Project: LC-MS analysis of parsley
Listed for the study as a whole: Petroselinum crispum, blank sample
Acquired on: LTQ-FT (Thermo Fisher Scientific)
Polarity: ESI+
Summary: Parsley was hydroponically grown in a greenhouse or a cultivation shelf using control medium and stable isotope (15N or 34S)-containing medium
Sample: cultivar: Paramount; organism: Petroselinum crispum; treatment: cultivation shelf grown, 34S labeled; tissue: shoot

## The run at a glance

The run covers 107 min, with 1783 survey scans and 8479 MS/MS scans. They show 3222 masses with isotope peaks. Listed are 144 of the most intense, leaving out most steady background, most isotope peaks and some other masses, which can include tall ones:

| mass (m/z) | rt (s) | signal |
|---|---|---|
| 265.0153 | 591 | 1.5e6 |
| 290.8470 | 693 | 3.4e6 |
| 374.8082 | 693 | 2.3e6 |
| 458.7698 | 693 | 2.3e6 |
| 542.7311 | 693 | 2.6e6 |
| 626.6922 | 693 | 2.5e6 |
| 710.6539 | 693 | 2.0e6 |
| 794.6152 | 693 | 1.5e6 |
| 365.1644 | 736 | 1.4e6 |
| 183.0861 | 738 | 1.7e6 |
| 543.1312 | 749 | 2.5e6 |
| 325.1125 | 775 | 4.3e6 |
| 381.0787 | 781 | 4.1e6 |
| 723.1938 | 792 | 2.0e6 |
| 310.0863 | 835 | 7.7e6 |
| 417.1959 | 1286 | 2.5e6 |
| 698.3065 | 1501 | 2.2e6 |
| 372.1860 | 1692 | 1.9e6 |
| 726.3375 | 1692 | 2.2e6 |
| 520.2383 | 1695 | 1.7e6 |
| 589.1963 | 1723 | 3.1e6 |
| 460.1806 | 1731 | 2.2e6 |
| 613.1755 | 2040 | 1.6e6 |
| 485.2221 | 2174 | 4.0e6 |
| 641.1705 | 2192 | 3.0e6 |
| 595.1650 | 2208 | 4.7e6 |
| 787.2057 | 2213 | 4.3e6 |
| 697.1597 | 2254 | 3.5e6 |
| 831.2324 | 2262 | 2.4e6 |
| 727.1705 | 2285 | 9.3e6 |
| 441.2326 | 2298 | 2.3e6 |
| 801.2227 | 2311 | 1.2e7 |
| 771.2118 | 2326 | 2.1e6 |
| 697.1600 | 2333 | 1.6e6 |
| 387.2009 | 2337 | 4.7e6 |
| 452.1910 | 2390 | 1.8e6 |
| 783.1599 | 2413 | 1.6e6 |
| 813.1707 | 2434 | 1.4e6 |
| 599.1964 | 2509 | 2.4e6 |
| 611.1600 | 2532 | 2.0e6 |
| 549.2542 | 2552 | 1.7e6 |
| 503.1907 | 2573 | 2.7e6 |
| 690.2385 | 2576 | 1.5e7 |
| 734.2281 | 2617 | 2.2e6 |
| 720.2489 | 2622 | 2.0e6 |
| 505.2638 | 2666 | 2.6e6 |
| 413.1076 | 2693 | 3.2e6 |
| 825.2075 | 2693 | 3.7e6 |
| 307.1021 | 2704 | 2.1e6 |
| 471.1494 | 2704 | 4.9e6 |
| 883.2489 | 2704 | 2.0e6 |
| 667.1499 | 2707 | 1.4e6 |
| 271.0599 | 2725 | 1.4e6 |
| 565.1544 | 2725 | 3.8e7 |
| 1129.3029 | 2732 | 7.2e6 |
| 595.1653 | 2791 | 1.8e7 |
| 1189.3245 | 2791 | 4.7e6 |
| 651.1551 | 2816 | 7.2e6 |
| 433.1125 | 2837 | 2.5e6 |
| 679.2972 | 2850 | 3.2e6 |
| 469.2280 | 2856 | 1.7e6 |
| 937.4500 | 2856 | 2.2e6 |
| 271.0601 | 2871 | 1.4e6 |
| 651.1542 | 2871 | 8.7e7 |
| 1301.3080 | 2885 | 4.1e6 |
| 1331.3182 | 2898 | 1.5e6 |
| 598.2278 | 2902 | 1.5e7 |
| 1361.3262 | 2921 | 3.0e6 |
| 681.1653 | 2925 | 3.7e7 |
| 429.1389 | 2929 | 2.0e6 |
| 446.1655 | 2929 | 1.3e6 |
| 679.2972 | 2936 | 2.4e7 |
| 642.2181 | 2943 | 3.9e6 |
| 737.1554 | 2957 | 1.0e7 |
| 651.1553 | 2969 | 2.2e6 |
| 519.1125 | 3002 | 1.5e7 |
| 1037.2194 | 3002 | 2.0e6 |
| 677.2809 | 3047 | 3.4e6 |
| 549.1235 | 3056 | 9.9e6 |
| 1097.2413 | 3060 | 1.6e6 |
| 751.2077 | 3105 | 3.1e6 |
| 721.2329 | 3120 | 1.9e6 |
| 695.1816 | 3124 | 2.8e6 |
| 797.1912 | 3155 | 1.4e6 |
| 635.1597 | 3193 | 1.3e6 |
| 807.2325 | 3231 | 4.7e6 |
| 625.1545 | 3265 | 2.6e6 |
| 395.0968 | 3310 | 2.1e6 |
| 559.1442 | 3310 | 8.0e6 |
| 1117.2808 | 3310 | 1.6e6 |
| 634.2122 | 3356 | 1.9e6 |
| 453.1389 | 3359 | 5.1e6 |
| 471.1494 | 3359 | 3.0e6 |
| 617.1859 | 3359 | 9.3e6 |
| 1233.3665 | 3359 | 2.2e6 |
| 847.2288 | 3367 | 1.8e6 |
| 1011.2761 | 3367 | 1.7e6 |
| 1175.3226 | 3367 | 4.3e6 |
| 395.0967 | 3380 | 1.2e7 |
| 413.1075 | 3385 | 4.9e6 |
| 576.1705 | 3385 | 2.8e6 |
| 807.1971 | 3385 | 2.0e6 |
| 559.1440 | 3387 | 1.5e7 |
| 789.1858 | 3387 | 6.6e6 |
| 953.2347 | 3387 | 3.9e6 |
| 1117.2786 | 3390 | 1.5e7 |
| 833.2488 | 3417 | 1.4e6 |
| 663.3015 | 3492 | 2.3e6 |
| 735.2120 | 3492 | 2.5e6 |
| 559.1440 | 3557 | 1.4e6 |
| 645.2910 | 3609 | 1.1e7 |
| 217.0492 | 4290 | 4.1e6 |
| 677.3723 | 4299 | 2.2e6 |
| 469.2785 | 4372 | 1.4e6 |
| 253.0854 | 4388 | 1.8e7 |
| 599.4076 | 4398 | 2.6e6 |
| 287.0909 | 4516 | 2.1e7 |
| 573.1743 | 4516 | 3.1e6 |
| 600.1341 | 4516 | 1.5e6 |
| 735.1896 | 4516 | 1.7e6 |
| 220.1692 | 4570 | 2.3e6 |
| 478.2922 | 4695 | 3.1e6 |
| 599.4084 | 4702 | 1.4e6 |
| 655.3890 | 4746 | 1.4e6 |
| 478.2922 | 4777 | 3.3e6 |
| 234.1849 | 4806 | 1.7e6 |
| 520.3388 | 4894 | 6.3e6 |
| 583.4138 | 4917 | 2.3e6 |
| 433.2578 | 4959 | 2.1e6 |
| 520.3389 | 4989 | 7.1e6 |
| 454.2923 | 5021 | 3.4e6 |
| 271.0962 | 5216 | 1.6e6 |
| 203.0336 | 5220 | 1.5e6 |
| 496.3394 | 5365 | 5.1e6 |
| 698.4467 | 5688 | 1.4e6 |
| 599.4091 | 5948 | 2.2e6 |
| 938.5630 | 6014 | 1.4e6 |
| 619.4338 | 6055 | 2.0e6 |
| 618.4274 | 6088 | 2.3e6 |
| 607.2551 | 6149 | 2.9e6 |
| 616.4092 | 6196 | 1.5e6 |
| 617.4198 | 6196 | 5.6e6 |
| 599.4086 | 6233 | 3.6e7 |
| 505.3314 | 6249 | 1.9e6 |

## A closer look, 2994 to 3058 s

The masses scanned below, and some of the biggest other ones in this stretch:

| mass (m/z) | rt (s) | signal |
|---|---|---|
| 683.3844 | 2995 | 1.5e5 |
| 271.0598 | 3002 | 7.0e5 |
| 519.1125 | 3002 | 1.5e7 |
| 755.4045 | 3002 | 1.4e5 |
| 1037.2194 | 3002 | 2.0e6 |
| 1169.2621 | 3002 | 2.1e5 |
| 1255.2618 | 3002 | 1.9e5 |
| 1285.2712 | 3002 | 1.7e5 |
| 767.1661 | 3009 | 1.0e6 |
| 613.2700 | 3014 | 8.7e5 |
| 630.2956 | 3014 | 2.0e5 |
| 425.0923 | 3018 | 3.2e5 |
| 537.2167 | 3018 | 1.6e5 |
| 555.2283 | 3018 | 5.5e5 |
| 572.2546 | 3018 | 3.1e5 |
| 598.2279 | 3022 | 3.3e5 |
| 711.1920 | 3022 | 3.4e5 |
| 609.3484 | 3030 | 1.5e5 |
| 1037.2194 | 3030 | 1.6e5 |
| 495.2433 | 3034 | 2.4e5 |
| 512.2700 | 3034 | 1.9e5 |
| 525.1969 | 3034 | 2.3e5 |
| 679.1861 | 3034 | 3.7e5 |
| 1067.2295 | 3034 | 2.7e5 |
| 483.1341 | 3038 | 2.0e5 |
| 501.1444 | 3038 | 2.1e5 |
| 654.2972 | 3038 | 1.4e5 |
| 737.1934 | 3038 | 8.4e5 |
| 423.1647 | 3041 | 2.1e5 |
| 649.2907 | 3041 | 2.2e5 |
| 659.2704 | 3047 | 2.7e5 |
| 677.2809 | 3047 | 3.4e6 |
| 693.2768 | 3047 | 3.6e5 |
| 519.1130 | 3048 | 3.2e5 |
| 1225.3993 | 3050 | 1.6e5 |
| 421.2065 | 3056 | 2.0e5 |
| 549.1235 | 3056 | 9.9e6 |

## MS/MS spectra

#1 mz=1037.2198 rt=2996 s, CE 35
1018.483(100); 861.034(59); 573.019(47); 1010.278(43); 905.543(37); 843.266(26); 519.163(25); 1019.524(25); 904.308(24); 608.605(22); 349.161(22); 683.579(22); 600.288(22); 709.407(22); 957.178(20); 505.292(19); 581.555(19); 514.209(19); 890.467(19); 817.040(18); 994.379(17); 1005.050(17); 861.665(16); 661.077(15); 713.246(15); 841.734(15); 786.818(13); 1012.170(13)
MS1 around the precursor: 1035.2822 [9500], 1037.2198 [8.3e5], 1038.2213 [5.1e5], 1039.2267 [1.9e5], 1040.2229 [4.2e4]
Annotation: Ion formula probably C48H45O26+. This scan alone may not settle the call. Much of the strong signal is not assigned to this ion.

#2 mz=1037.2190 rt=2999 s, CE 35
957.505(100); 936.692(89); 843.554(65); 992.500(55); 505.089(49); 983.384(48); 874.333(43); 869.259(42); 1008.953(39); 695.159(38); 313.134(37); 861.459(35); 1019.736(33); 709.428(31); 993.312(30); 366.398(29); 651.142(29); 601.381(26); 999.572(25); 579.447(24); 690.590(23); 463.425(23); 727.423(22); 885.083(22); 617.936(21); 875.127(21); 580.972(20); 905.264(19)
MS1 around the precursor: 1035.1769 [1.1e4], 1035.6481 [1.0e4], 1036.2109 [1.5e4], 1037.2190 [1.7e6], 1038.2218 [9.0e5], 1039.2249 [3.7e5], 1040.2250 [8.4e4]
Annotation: Ion formula probably C48H45O26+. Much of the strong signal is not assigned to this ion.

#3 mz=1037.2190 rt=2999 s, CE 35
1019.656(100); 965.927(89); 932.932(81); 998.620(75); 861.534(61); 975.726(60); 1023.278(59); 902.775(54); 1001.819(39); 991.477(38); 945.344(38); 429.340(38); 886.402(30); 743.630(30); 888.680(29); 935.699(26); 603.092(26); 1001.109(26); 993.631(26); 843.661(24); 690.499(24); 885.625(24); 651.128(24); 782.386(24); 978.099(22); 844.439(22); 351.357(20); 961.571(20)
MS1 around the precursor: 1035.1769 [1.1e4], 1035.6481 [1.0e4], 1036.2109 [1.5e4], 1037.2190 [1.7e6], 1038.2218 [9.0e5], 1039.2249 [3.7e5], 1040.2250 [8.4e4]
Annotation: Ion formula probably C48H45O26+. Much of the strong signal is not assigned to this ion.

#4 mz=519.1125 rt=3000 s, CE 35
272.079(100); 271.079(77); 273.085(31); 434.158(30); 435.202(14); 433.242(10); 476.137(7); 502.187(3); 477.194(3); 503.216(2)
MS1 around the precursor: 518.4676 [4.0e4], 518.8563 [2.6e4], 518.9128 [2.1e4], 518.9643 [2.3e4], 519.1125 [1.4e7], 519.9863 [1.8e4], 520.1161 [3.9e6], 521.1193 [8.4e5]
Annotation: Ion formula probably C24H23O13+. This scan alone may not settle the call. Much of the strong signal is not assigned to this ion.

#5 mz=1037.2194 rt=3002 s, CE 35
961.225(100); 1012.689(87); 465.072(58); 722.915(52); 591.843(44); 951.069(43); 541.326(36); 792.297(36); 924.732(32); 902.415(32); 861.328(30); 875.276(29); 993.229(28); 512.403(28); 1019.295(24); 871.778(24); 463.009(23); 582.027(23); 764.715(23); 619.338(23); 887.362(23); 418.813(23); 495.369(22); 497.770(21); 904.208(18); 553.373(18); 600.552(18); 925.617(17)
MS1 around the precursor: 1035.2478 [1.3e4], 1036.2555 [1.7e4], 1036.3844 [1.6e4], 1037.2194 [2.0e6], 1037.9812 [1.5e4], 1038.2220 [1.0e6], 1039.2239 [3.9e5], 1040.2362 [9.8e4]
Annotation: Ion formula probably C48H45O26+. Much of the strong signal is not assigned to this ion.

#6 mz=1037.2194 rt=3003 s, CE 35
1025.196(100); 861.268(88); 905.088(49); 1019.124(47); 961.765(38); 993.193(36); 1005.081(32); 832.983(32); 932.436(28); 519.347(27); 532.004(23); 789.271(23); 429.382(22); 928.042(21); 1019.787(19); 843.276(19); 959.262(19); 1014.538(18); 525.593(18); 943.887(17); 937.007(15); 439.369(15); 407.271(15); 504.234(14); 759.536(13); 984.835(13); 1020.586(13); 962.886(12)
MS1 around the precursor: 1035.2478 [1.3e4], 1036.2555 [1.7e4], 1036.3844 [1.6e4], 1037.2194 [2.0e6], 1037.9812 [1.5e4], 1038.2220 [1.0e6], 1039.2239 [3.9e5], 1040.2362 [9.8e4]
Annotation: Ion formula probably C48H45O26+. This scan alone may not settle the call. Much of the strong signal is not assigned to this ion.

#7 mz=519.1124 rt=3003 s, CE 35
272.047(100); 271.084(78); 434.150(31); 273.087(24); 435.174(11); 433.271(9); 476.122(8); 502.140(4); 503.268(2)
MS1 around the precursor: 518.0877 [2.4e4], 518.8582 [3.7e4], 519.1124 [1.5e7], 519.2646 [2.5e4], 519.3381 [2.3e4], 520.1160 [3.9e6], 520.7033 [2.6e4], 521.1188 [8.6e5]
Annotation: Ion formula probably C24H23O13+. This scan alone may not settle the call.

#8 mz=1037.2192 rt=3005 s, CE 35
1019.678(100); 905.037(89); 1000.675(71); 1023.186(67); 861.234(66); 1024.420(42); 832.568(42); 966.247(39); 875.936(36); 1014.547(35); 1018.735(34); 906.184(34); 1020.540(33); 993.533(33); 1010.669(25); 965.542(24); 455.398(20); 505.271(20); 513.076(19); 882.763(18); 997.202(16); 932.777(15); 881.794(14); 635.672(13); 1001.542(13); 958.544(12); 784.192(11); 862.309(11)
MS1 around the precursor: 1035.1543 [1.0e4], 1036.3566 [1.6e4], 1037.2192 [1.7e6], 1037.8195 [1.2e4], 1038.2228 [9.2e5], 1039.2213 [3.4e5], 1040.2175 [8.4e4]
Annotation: Ion formula probably C48H45O26+. Much of the strong signal is not assigned to this ion.

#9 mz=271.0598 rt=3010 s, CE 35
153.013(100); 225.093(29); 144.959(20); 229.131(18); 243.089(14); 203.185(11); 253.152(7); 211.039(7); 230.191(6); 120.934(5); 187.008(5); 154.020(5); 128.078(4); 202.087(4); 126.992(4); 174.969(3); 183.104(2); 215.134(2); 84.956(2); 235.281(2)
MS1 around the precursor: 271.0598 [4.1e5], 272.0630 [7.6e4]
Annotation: Ion formula probably C15H11O5+. Much of the strong signal is not assigned to this ion.

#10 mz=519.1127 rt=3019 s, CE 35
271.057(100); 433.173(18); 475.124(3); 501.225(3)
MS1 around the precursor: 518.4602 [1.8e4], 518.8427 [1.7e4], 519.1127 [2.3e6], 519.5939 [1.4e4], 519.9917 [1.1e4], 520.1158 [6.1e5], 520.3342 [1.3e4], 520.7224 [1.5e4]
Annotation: Ion formula probably C24H23O13+. This scan alone may not settle the call. Much of the strong signal is not assigned to this ion.

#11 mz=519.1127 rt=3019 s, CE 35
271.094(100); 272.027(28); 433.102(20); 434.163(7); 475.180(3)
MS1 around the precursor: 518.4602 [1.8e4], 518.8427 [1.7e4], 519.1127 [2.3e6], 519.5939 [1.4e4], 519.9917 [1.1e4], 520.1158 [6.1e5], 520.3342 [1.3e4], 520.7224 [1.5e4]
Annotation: Ion formula probably C24H23O13+. This scan alone may not settle the call. Much of the strong signal is not assigned to this ion.

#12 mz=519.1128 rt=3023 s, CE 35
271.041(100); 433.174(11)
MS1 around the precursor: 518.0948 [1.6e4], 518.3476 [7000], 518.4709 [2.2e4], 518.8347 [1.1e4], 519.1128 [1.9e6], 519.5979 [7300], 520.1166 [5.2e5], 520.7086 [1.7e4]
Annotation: Ion formula probably C24H23O13+. This scan alone may not settle the call.

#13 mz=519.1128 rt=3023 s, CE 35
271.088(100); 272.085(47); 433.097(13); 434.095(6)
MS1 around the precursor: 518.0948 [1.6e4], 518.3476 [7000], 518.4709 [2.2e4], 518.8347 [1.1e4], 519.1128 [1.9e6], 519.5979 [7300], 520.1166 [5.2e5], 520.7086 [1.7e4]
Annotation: Ion formula probably C24H23O13+. This scan alone may not settle the call. Much of the strong signal is not assigned to this ion.

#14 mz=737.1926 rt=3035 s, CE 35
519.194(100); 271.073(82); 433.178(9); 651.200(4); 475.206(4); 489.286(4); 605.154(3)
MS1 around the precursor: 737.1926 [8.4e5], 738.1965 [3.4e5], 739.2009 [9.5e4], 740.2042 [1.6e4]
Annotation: C24H42N4O18PS+ fits the precursor's mass; [M+H]+ of C24H41N4O18PS. Structure not assigned.

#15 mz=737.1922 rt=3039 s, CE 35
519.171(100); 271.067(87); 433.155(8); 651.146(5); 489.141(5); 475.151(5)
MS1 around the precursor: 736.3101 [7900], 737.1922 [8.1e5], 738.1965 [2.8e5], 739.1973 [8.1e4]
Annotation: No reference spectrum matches. Formula candidates: C44H34O9P+ 0.27.

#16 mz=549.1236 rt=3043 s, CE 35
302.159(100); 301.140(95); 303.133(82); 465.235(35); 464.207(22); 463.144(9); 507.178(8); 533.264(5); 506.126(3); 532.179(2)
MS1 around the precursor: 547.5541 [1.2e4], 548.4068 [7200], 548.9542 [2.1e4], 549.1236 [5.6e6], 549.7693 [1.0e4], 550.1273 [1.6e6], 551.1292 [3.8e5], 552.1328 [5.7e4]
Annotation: Ion formula probably C25H25O14+. This scan alone may not settle the call. Much of the strong signal is not assigned to this ion.

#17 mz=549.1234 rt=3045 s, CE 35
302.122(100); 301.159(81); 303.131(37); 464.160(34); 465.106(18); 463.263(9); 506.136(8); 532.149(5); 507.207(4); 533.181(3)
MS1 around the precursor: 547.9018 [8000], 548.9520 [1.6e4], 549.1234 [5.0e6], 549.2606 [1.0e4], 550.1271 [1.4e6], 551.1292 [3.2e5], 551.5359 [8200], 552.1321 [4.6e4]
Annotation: Ion formula probably C25H25O14+. This scan alone may not settle the call.

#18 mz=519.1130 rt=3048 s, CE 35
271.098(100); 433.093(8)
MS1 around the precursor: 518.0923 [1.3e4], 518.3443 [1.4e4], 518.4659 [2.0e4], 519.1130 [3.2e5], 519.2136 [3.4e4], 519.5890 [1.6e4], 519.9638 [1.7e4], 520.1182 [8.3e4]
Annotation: Ion formula probably C24H23O13+.
Annotated peaks: 271.098 = C16H15O4+

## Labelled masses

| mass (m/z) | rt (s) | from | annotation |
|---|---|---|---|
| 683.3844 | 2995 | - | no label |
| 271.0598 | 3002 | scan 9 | tentatively C15H11O5+ (the spectrum may be mixed) |
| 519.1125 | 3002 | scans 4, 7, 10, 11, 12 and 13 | tentatively C24H23O13+ (the spectrum may be mixed) |
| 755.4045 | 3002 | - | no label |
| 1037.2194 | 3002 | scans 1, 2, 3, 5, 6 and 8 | tentatively C48H45O26+ (the spectrum may be mixed) |
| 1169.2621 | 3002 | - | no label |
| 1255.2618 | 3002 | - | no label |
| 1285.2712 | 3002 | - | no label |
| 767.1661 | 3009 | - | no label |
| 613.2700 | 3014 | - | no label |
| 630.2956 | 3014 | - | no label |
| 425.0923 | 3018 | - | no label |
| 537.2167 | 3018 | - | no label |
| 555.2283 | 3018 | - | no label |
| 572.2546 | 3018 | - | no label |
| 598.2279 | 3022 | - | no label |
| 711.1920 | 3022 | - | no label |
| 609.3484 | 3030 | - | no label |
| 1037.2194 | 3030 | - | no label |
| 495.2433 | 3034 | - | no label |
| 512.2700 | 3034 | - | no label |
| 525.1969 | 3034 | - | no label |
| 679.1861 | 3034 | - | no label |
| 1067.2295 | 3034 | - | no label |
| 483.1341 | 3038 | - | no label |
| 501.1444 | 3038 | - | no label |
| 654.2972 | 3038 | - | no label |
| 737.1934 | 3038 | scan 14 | probably C24H41N4O18PS [M+H]+ |
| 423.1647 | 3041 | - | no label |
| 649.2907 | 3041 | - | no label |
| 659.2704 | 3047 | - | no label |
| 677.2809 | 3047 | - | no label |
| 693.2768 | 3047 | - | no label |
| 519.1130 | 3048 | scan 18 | tentatively C24H23O13+ |
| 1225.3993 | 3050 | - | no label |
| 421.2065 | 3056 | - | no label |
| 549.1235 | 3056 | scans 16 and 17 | tentatively C25H25O14+ (the spectrum may be mixed) |